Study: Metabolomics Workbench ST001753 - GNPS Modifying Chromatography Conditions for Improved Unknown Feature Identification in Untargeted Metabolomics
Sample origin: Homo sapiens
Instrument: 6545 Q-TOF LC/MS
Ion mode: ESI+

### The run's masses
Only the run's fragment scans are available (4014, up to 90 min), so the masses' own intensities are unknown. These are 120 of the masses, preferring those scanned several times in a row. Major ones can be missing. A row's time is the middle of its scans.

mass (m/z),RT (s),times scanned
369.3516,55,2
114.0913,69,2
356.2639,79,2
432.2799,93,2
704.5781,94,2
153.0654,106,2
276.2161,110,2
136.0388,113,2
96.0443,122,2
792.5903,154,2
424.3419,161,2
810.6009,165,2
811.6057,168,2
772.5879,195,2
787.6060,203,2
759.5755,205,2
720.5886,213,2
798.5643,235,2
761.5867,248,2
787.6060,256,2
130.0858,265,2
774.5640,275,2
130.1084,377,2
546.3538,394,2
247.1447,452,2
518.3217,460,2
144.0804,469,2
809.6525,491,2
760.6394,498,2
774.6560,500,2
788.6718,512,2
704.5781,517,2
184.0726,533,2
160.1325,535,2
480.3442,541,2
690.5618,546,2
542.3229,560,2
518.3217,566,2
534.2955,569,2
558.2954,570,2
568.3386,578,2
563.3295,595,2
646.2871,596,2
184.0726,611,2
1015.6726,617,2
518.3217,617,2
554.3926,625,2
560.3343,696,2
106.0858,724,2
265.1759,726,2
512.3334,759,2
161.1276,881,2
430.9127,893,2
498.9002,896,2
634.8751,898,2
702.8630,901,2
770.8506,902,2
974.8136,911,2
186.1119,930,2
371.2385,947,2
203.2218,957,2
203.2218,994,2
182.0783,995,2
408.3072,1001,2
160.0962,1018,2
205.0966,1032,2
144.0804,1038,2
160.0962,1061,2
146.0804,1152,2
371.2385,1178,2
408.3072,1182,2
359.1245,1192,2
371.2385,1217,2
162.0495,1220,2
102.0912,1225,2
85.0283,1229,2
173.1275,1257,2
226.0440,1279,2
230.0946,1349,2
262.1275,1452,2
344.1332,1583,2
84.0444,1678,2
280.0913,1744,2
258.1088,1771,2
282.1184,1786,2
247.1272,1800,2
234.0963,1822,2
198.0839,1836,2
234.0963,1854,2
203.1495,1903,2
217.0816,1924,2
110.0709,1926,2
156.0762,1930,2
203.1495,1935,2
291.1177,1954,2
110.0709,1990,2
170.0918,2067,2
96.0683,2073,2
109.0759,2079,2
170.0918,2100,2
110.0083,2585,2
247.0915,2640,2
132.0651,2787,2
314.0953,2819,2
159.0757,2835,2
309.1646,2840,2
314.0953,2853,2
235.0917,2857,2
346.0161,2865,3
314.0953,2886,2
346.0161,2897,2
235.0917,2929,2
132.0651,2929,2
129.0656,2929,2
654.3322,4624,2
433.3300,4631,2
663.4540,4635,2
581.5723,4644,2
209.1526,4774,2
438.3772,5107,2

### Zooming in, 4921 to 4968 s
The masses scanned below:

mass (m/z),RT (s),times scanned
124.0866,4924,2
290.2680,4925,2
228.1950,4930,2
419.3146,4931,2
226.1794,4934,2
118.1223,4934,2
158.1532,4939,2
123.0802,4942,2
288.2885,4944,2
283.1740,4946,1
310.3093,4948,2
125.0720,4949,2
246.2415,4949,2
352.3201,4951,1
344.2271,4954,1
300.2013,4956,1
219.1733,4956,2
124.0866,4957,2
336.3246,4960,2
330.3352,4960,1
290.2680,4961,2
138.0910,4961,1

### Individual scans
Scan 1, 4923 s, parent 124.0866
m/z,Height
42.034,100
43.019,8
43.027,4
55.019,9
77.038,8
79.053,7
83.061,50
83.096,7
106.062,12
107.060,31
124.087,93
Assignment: The ion is C6H10N3+. Confidence 1.00.
Annotated peaks: 124.087: C6H10N3+ (precursor); 107.060: C6H7N2+ (loss of NH3); 83.061: C4H7N2+ (loss of C2H3N); 42.034: C2H4N+ (loss of C4H6N2)

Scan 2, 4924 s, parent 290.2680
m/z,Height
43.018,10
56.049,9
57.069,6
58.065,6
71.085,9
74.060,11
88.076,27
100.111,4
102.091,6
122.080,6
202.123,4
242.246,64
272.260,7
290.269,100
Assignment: The ion is C16H36NO3+.

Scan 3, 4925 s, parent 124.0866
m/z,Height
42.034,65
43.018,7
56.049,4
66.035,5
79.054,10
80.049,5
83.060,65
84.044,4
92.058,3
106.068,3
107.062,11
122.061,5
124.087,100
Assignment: The ion is C6H10N3+. Confidence 1.00.
Annotated peaks: 124.087: C6H10N3+ (precursor); 83.060: C4H7N2+ (loss of C2H3N); 80.049: C5H6N+ (loss of CH4N2); 66.035: C4H4N+ (loss of C2H6N2); 56.049: C3H6N+ (loss of C3H4N2); 42.034: C2H4N+ (loss of C4H6N2)

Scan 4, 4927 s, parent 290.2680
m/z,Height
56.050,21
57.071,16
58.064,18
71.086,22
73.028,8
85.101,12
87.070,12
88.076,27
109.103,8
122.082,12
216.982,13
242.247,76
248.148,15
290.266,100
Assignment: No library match. Ranked ion formulas (unconfirmed): C16H36NO3+ 0.79. Assuming C16H36NO3+: assigned ions: 242.247 C15H32NO+, 122.082 C4H12NO3+, 88.076 C4H10NO+, 85.101 C6H13+, 73.028 C3H5O2+, 71.086 C5H11+, 58.064 C3H8N+, 56.050 C3H6N+.

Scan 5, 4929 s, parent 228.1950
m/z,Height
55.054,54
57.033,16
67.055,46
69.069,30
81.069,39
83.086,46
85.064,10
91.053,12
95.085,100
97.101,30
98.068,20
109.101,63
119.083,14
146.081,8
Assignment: The ion is C13H26NO2+. Confidence 1.00.
Annotated peaks: 109.101: C8H13+ (loss of C5H13NO2); 97.101: C7H13+ (loss of C6H13NO2); 95.085: C7H11+ (loss of C6H15NO2); 85.064: C5H9O+ (loss of C8H17NO); 83.086: C6H11+ (loss of C7H15NO2); 81.069: C6H9+ (loss of C7H17NO2); 69.069: C5H9+ (loss of C8H17NO2); 67.055: C5H7+ (loss of C8H19NO2); 57.033: C3H5O+ (loss of C10H21NO); 55.054: C4H7+ (loss of C9H19NO2)

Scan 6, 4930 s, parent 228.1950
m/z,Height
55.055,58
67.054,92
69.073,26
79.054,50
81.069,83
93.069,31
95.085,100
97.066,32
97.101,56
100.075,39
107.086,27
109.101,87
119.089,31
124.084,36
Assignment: Ion C13H26NO2+, likely [M+H]+ of C13H25NO2; structure open. Confidence 0.79.
Annotated peaks: 109.101: C8H13+ (loss of C5H13NO2); 107.086: C8H11+; 100.075: C5H10NO+ (loss of C8H16O); 97.101: C7H13+ (loss of C6H13NO2); 95.085: C7H11+ (loss of C6H15NO2); 93.069: C7H9+; 81.069: C6H9+ (loss of C7H17NO2); 79.054: C6H7+; 67.054: C5H7+ (loss of C8H19NO2); 55.055: C4H7+ (loss of C9H19NO2)

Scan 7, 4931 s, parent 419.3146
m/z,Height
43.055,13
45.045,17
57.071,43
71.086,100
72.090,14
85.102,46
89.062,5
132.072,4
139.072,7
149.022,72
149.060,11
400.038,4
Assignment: [M+H]+ of Bis(3,5,5-trimethylhexyl) phthalate (C26H42O4); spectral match. CC(CCOC(=O)c1ccccc1C(=O)OCCC(C)CC(C)(C)C)CC(C)(C)C Regioisomers cannot be ruled out by MS2.
Annotated peaks: 149.022: C8H5O3+; 85.102: C6H13+; 71.086: C5H11+; 57.071: C4H9+; 43.055: C3H7+

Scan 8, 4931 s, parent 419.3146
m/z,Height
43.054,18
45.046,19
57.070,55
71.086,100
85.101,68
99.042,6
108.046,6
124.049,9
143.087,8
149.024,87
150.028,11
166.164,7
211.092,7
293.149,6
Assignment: Formula only (level 4): C26H42O4, [M+H]+.
Annotated peaks: 149.024: C8H5O3+; 85.101: C6H13+; 71.086: C5H11+; 57.070: C4H9+; 43.054: C3H7+

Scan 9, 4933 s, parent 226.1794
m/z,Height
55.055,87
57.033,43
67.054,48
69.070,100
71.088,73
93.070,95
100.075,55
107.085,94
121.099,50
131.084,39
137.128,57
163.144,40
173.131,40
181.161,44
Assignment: The ion is C13H24NO2+. Confidence 0.96.
Annotated peaks: 131.084: C10H11+; 107.085: C8H11+ (loss of C5H13NO2); 100.075: C5H10NO+ (loss of C8H14O); 93.070: C7H9+ (loss of C6H15NO2); 69.070: C5H9+ (loss of C8H15NO2); 67.054: C5H7+ (loss of C8H17NO2); 57.033: C3H5O+ (loss of C10H19NO); 55.055: C4H7+ (loss of C9H17NO2)

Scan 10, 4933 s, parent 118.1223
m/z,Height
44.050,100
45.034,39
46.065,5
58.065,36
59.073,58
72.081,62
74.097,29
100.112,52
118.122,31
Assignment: Putatively N,N-Diethylethanolamine (C6H15NO, [M+H]+): CCN(CC)CCO. Belongs to Organic nitrogen compounds > Organonitrogen compounds.
Annotated peaks: 118.122: C6H16NO+ (precursor); 100.112: C6H14N+ (loss of H2O); 74.097: C4H12N+ (loss of C2H4O); 72.081: C4H10N+ (loss of C2H6O); 58.065: C3H8N+ (loss of C3H8O); 46.065: C2H8N+ (loss of C4H8O); 45.034: C2H5O+ (loss of C4H11N); 44.050: C2H6N+ (loss of C4H10O)

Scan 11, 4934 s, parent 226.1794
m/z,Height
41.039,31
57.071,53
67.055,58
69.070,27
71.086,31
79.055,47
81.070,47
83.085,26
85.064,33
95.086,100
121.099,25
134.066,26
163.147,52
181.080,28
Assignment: The ion is C13H24NO2+. Confidence 0.95.
Annotated peaks: 163.147: C12H19+ (loss of CH5NO2); 95.086: C7H11+ (loss of C6H13NO2); 85.064: C5H9O+ (loss of C8H15NO); 83.085: C6H11+ (loss of C7H13NO2); 81.070: C6H9+ (loss of C7H15NO2); 79.055: C6H7+ (loss of C7H17NO2); 71.086: C5H11+ (loss of C8H13NO2); 69.070: C5H9+ (loss of C8H15NO2); 67.055: C5H7+ (loss of C8H17NO2); 41.039: C3H5+ (loss of C10H19NO2)

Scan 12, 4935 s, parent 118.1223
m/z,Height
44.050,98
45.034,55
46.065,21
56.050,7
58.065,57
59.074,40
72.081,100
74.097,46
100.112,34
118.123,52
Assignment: [M+H]+ of N,N-Diethylethanolamine (C6H15NO); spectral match. C(C)N(CC)CCO Isomers are not excluded. Belongs to Organonitrogen compounds.
Annotated peaks: 118.123: C6H16NO+ (precursor); 100.112: C6H14N+ (loss of H2O); 74.097: C4H12N+ (loss of C2H4O); 72.081: C4H10N+ (loss of C2H6O); 58.065: C3H8N+ (loss of C3H8O); 56.050: C3H6N+; 46.065: C2H8N+ (loss of C4H8O); 45.034: C2H5O+ (loss of C4H11N); 44.050: C2H6N+ (loss of C4H10O)

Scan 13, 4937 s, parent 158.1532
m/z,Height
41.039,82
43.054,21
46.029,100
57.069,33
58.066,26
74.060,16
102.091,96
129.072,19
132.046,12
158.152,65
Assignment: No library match. Ranked ion formulas (unconfirmed): C9H20NO+ 0.78. Top candidate: [M+H]+ of C9H19NO. Assuming C9H20NO+: peaks explained: 102.091 C5H12NO+, 74.060 C3H8NO+, 57.069 C4H9+, 46.029 CH4NO+, 43.054 C3H7+, 41.039 C3H5+. Neutral losses: C4H8 to 102.091.

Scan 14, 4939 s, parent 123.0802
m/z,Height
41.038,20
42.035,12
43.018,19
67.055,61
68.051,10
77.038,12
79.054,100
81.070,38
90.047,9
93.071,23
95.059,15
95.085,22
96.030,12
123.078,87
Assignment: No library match. Formula: undetermined. Neutral losses: CO to 95.085, CH2O to 93.071, C2H2O to 81.070, C2H6O to 77.038. Small ions: 95.085 C7H11+, 81.070 C6H9+, 79.054 C6H7+, 77.038 C6H5+, 67.055 C5H7+, 43.018 C2H3O+, 41.038 C3H5+.

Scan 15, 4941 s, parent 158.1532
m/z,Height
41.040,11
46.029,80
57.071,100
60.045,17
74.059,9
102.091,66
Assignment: Ion C9H20NO+, likely [M+H]+ of C9H19NO; structure open. Confidence 0.98.
Annotated peaks: 102.091: C5H12NO+ (loss of C4H8); 74.059: C3H8NO+ (loss of C6H12); 60.045: C2H6NO+ (loss of C7H14); 57.071: C4H9+ (loss of C5H11NO); 46.029: CH4NO+ (loss of C8H16)

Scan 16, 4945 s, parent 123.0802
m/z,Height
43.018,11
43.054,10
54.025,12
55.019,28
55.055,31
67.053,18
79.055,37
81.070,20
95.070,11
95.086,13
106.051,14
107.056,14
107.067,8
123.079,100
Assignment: Ion formula probably C8H11O+. Confidence 0.84.
Annotated peaks: 123.079: C8H11O+ (precursor); 95.086: C7H11+ (loss of CO); 81.070: C6H9+ (loss of C2H2O); 67.053: C5H7+ (loss of C3H4O); 55.055: C4H7+ (loss of C4H4O); 55.019: C3H3O+ (loss of C5H8); 43.054: C3H7+ (loss of C5H4O); 43.018: C2H3O+ (loss of C6H8)

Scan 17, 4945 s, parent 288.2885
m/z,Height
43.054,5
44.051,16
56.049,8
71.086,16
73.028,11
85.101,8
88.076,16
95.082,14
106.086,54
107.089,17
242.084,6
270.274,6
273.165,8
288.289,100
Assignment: Ion C17H38NO2+, likely [M+H]+ of C17H37NO2; structure open. Confidence 0.76.
Ranked candidates for C17H34O2 [M+NH4]+: 0.12 Methyl hexadecanoate, CCCCCCCCCCCCCCCC(=O)OC; 0.11 FA 17:0, CCCCCCCCCCCCCCCCC(=O)O; 0.77 not listed
Annotated peaks: 288.289: C17H38NO2+ (precursor); 106.086: C4H12NO2+ (loss of C13H26); 88.076: C4H10NO+; 85.101: C6H13+; 73.028: C3H5O2+; 71.086: C5H11+; 56.049: C3H6N+; 43.054: C3H7+

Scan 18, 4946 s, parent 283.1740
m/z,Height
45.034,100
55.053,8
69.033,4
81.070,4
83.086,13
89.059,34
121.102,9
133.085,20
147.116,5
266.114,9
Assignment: [M+H]+ of C12H26O7: Hexaethylene glycol, OCCOCCOCCOCCOCCOCCO. Confidence 0.92. Class: Organooxygen compounds.
Ranked candidates for C12H26O7 [M+H]+: 0.92 Hexaethylene glycol, OCCOCCOCCOCCOCCOCCO; 0.08 not listed
Annotated peaks: 147.116: C11H15+; 133.085: C6H13O3+ from *CCOCCOCCO; 89.059: C4H9O2+ from *CCOCCO; 81.070: C6H9+; 69.033: C4H5O+; 55.053: C4H7+; 45.034: C2H5O+

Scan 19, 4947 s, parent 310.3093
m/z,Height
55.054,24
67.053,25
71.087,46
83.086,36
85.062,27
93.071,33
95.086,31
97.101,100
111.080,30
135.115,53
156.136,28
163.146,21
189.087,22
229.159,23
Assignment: Likely the lipid FA 20:1 amide (C20H39NO, [M+H]+).

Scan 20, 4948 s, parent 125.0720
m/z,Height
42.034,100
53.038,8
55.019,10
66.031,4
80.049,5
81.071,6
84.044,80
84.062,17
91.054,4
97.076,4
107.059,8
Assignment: The ion is C6H9N2O+. Confidence 0.91.
Annotated peaks: 97.076: C5H9N2+ (loss of CO); 84.044: C4H6NO+ (loss of C2H3N); 80.049: C5H6N+ (loss of CH3NO); 53.038: C4H5+ (loss of C2H4N2O); 42.034: C2H4N+ (loss of C4H5NO)

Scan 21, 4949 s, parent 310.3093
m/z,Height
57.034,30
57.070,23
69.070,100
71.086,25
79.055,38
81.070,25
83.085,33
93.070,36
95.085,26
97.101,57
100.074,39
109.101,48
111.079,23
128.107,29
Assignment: Likely the lipid FA 20:1 amide (C20H39NO, [M+H]+). Confidence 0.74.
Annotated peaks: 128.107: C7H14NO+ (loss of C13H26); 109.101: C8H13+; 97.101: C7H13+; 95.085: C7H11+; 93.070: C7H9+; 83.085: C6H11+; 81.070: C6H9+; 79.055: C6H7+; 71.086: C5H11+; 69.070: C5H9+; 57.070: C4H9+; 57.034: C3H5O+

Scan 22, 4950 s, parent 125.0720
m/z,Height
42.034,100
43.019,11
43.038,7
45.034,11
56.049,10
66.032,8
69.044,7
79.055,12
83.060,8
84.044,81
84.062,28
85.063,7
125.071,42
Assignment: The ion is C6H9N2O+. Confidence 0.91.
Annotated peaks: 125.071: C6H9N2O+ (precursor); 84.044: C4H6NO+ (loss of C2H3N); 83.060: C4H7N2+ (loss of C2H2O); 56.049: C3H6N+ (loss of C3H3NO); 45.034: C2H5O+ (loss of C4H4N2); 42.034: C2H4N+ (loss of C4H5NO)

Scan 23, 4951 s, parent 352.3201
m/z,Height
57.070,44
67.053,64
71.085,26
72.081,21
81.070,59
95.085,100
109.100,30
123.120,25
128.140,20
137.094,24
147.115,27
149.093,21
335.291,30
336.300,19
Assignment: The ion is C22H42NO2+. Confidence 0.98.
Annotated peaks: 109.100: C8H13+; 95.085: C7H11+; 81.070: C6H9+; 71.085: C5H11+; 67.053: C5H7+; 57.070: C4H9+

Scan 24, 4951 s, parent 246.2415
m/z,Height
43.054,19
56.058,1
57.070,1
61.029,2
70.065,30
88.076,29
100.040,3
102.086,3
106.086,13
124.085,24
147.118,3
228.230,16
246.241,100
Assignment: The ion is C14H32NO2+. Confidence 1.00. Class: Fatty Acyls.
Annotated peaks: 246.241: C14H32NO2+ (precursor); 228.230: C14H30NO+ (loss of H2O); 61.029: C2H5O2+ (loss of C12H27N); 57.070: C4H9+ (loss of C10H23NO2); 43.054: C3H7+

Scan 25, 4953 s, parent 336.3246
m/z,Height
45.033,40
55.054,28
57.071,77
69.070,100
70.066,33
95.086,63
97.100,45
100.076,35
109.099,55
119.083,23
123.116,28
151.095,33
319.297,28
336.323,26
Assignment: A weak lead: FA 22:2 amide, C22H41NO, [M+H]+. Confidence 0.58.
Annotated peaks: 336.323: C22H42NO+ (precursor); 319.297: C22H39O+ (loss of NH3); 123.116: C9H15+; 100.076: C5H10NO+; 97.100: C7H13+; 95.086: C7H11+; 69.070: C5H9+; 57.071: C4H9+; 55.054: C4H7+; 45.033: C2H5O+

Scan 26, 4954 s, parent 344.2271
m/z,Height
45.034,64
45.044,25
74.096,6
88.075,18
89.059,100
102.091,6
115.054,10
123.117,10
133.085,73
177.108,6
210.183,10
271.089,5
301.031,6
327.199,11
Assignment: [M+NH4]+ of C14H30O8: heptaethylene glycol, OCCOCCOCCOCCOCCOCCOCCO. Confidence 0.94. Class: Organooxygen compounds.
Ranked candidates for C14H30O8 [M+NH4]+: 0.94 heptaethylene glycol, OCCOCCOCCOCCOCCOCCOCCO; 0.06 not listed
Annotated peaks: 327.199: C14H31O8+ (loss of NH3); 123.117: C9H15+; 115.054: C9H7+; 89.059: C4H9O2+ from *CCOCCO; 45.034: C2H5O+

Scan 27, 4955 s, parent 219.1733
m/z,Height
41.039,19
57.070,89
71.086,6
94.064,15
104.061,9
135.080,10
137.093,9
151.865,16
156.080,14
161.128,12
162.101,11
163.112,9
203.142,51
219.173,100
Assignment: The ion is C15H23O+. Confidence 1.00.
Ranked candidates for C15H22O [M+H]+: 0.08 C=C1C=C(C(C)(C)C)C(=O)C(C(C)(C)C)=C1; 0.05 3,5-Di-tert-butylbenzaldehyde, CC(C)(C)c1cc(C=O)cc(C(C)(C)C)c1; 0.87 not listed
Annotated peaks: 219.173: C15H23O+ (precursor); 203.142: C14H19O+ (loss of CH4); 163.112: C11H15O+ (loss of C4H8); 135.080: C9H11O+ (loss of C6H12); 104.061: C8H8+•; 71.086: C5H11+ (loss of C10H12O); 57.070: C4H9+ (loss of C11H14O); 41.039: C3H5+ (loss of C12H18O)

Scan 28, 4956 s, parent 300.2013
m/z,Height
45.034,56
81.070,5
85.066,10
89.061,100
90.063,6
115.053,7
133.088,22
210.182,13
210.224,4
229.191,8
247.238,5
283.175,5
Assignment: The ion is C12H30NO7+. Confidence 0.91.
Annotated peaks: 283.175: C12H27O7+ (loss of NH3); 115.053: C9H7+; 89.061: C4H9O2+; 81.070: C6H9+; 45.034: C2H5O+

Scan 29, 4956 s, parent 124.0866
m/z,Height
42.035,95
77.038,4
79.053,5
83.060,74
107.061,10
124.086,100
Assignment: The ion is C6H10N3+. Confidence 1.00.
Annotated peaks: 124.086: C6H10N3+ (precursor); 107.061: C6H7N2+ (loss of NH3); 83.060: C4H7N2+ (loss of C2H3N); 42.035: C2H4N+ (loss of C4H6N2)

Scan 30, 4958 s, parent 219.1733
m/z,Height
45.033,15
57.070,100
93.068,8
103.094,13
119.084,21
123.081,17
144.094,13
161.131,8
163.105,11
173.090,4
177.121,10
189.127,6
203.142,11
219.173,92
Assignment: The ion is C15H23O+. Confidence 1.00.
Ranked candidates for C15H22O [M+H]+: 0.08 C=C1C=C(C(C)(C)C)C(=O)C(C(C)(C)C)=C1; 0.05 3,5-Di-tert-butylbenzaldehyde, CC(C)(C)c1cc(C=O)cc(C(C)(C)C)c1; 0.87 not listed
Annotated peaks: 219.173: C15H23O+ (precursor); 203.142: C14H19O+ (loss of CH4); 189.127: C13H17O+ (loss of C2H6); 161.131: C12H17+ (loss of C3H6O); 123.081: C8H11O+ (loss of C7H12); 119.084: C9H11+ (loss of C6H12O); 57.070: C4H9+ (loss of C11H14O); 45.033: C2H5O+ (loss of C13H18)

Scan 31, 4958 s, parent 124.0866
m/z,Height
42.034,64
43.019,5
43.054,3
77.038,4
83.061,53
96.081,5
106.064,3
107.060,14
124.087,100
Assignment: The ion is C6H10N3+. Confidence 1.00.
Annotated peaks: 124.087: C6H10N3+ (precursor); 107.060: C6H7N2+ (loss of NH3); 83.061: C4H7N2+ (loss of C2H3N); 43.054: C3H7+ (loss of C3H3N3); 42.034: C2H4N+ (loss of C4H6N2)

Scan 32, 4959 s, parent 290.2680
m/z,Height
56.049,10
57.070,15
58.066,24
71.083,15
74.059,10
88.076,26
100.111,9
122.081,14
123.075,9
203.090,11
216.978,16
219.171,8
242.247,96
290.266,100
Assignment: Ion C16H36NO3+, likely [M+H]+ of C16H35NO3; structure open. Confidence 0.75. Class: Organonitrogen compounds.
Ranked candidates for C16H35NO3 [M+H]+: 0.38 N,N-bis(2-hydroxyethyl)dodecan-1-amine oxide, CCCCCCCCCCCC[N+]([O-])(CCO)CCO; 0.62 not listed
Annotated peaks: 290.266: C16H36NO3+ (precursor); 242.247: C15H32NO+ (loss of CH4O2); 122.081: C4H12NO3+ (loss of C12H24); 100.111: C6H14N+ (loss of C10H22O3); 88.076: C4H10NO+; 74.059: C3H8NO+; 58.066: C3H8N+; 57.070: C4H9+; 56.049: C3H6N+

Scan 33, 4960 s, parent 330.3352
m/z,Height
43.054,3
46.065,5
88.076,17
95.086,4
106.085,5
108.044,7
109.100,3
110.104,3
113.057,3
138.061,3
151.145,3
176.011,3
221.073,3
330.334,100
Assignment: Ion formula probably C20H44NO2+. Confidence 0.84.
Annotated peaks: 330.334: C20H44NO2+ (precursor); 109.100: C8H13+; 106.085: C4H12NO2+; 95.086: C7H11+; 88.076: C4H10NO+; 46.065: C2H8N+; 43.054: C3H7+

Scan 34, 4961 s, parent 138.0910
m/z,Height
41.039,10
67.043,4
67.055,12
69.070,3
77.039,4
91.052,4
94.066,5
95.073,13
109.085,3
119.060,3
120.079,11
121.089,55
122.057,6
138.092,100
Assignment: Ion C8H12NO+, likely [M+H]+ of C8H11NO; structure open. Confidence 0.72.
Ranked candidates: 0.25 2,4,6-Trimethylpyridine 1-oxide, Cc1cc(C)[n+]([O-])c(C)c1 as [M+H]+; 0.13 1-hydroxy-2,4,5-trimethylpyridin-1-ium, Cc1cc(C)[n+](O)cc1C as [M]+; 0.09 1-hydroxy-2,3,6-trimethylpyridin-1-ium, Cc1ccc(C)[n+](O)c1C as [M]+; 0.07 1-hydroxy-2,3,4-trimethylpyridin-1-ium, Cc1cc[n+](O)c(C)c1C as [M]+; 0.04 2,3,5-trimethyl-1-oxidopyridin-1-ium, Cc1cc(C)c(C)[n+]([O-])c1 as [M+H]+; 0.42 not listed
Annotated peaks: 138.092: C8H12NO+ (precursor); 121.089: C8H11N+•; 94.066: C6H8N+ (loss of C2H4O); 77.039: C6H5+ (loss of C2H7NO); 69.070: C5H9+ (loss of C3H3NO); 67.055: C5H7+ (loss of C3H5NO); 41.039: C3H5+ (loss of C5H7NO)

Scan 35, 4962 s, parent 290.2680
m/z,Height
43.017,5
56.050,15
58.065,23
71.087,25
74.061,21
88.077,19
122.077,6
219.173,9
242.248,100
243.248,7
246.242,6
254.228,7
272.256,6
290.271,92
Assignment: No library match. Ranked ion formulas (unconfirmed): C16H36NO3+ 0.77. Assuming C16H36NO3+: assigned ions: 272.256 C16H34NO2+, 246.242 C14H32NO2+, 242.248 C15H32NO+, 74.061 C3H8NO+, 58.065 C3H8N+, 56.050 C3H6N+, 43.017 C2H3O+.

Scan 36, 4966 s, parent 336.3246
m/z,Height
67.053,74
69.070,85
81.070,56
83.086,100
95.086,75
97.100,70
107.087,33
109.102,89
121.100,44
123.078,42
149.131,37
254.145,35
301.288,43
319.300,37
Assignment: The ion is C22H42NO+. Confidence 0.97.
Annotated peaks: 319.300: C22H39O+ (loss of NH3); 301.288: C22H37+ (loss of H2O + NH3); 149.131: C11H17+ (loss of C11H25NO); 109.102: C8H13+; 97.100: C7H13+; 95.086: C7H11+; 83.086: C6H11+; 81.070: C6H9+; 69.070: C5H9+; 67.053: C5H7+

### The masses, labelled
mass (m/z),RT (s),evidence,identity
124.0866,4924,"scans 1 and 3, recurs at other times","C6H10N3+ (perhaps background, or a peak's tail)"
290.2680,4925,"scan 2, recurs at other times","probably C16H36NO3+ (perhaps background, or a peak's tail)"
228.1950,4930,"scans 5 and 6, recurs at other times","probably C13H25NO2 [M+H]+ (perhaps background, or a peak's tail)"
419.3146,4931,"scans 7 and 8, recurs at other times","putatively Bis(3,5,5-trimethylhexyl) phthalate or an isomer, C26H42O4 [M+H]+, usually a lab contaminant (perhaps background, or a peak's tail)"
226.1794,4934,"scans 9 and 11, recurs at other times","C13H24NO2+ (perhaps background, or a peak's tail)"
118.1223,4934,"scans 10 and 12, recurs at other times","putatively N,N-Diethylethanolamine, C6H15NO [M+H]+, usually a lab contaminant (perhaps background, or a peak's tail)"
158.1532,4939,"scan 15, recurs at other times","probably C9H19NO [M+H]+ (perhaps background, or a peak's tail)"
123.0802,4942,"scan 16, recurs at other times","tentatively C8H11O+ (perhaps background, or a peak's tail)"
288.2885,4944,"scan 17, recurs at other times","probably C17H37NO2 [M+H]+ (perhaps background, or a peak's tail)"
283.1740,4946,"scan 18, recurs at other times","Hexaethylene glycol, C12H26O7 [M+H]+, usually a lab contaminant (perhaps background, or a peak's tail)"
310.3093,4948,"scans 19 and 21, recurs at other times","likely FA 20:1 amide, C20H39NO [M+H]+ (perhaps background, or a peak's tail)"
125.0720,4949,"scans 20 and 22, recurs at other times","C6H9N2O+ (perhaps background, or a peak's tail)"
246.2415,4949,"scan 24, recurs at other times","C14H32NO2+ (perhaps background, or a peak's tail)"
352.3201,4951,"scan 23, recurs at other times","C22H42NO2+ (perhaps background, or a peak's tail)"
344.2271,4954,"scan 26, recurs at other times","heptaethylene glycol, C14H30O8 [M+NH4]+, usually a lab contaminant (perhaps background, or a peak's tail)"
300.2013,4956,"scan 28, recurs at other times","C12H30NO7+ (perhaps background, or a peak's tail)"
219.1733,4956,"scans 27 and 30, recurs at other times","C15H23O+ (perhaps background, or a peak's tail)"
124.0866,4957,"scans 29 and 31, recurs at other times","C6H10N3+ (perhaps background, or a peak's tail)"
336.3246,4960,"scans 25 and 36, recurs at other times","tentatively FA 22:2 amide, C22H41NO [M+H]+, usually a lab contaminant (perhaps background, or a peak's tail)"
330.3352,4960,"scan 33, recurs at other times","tentatively C20H44NO2+ (perhaps background, or a peak's tail)"
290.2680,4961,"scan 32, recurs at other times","probably C16H35NO3 [M+H]+ (perhaps background, or a peak's tail)"
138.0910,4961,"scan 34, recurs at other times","probably C8H11NO [M+H]+ (perhaps background, or a peak's tail)"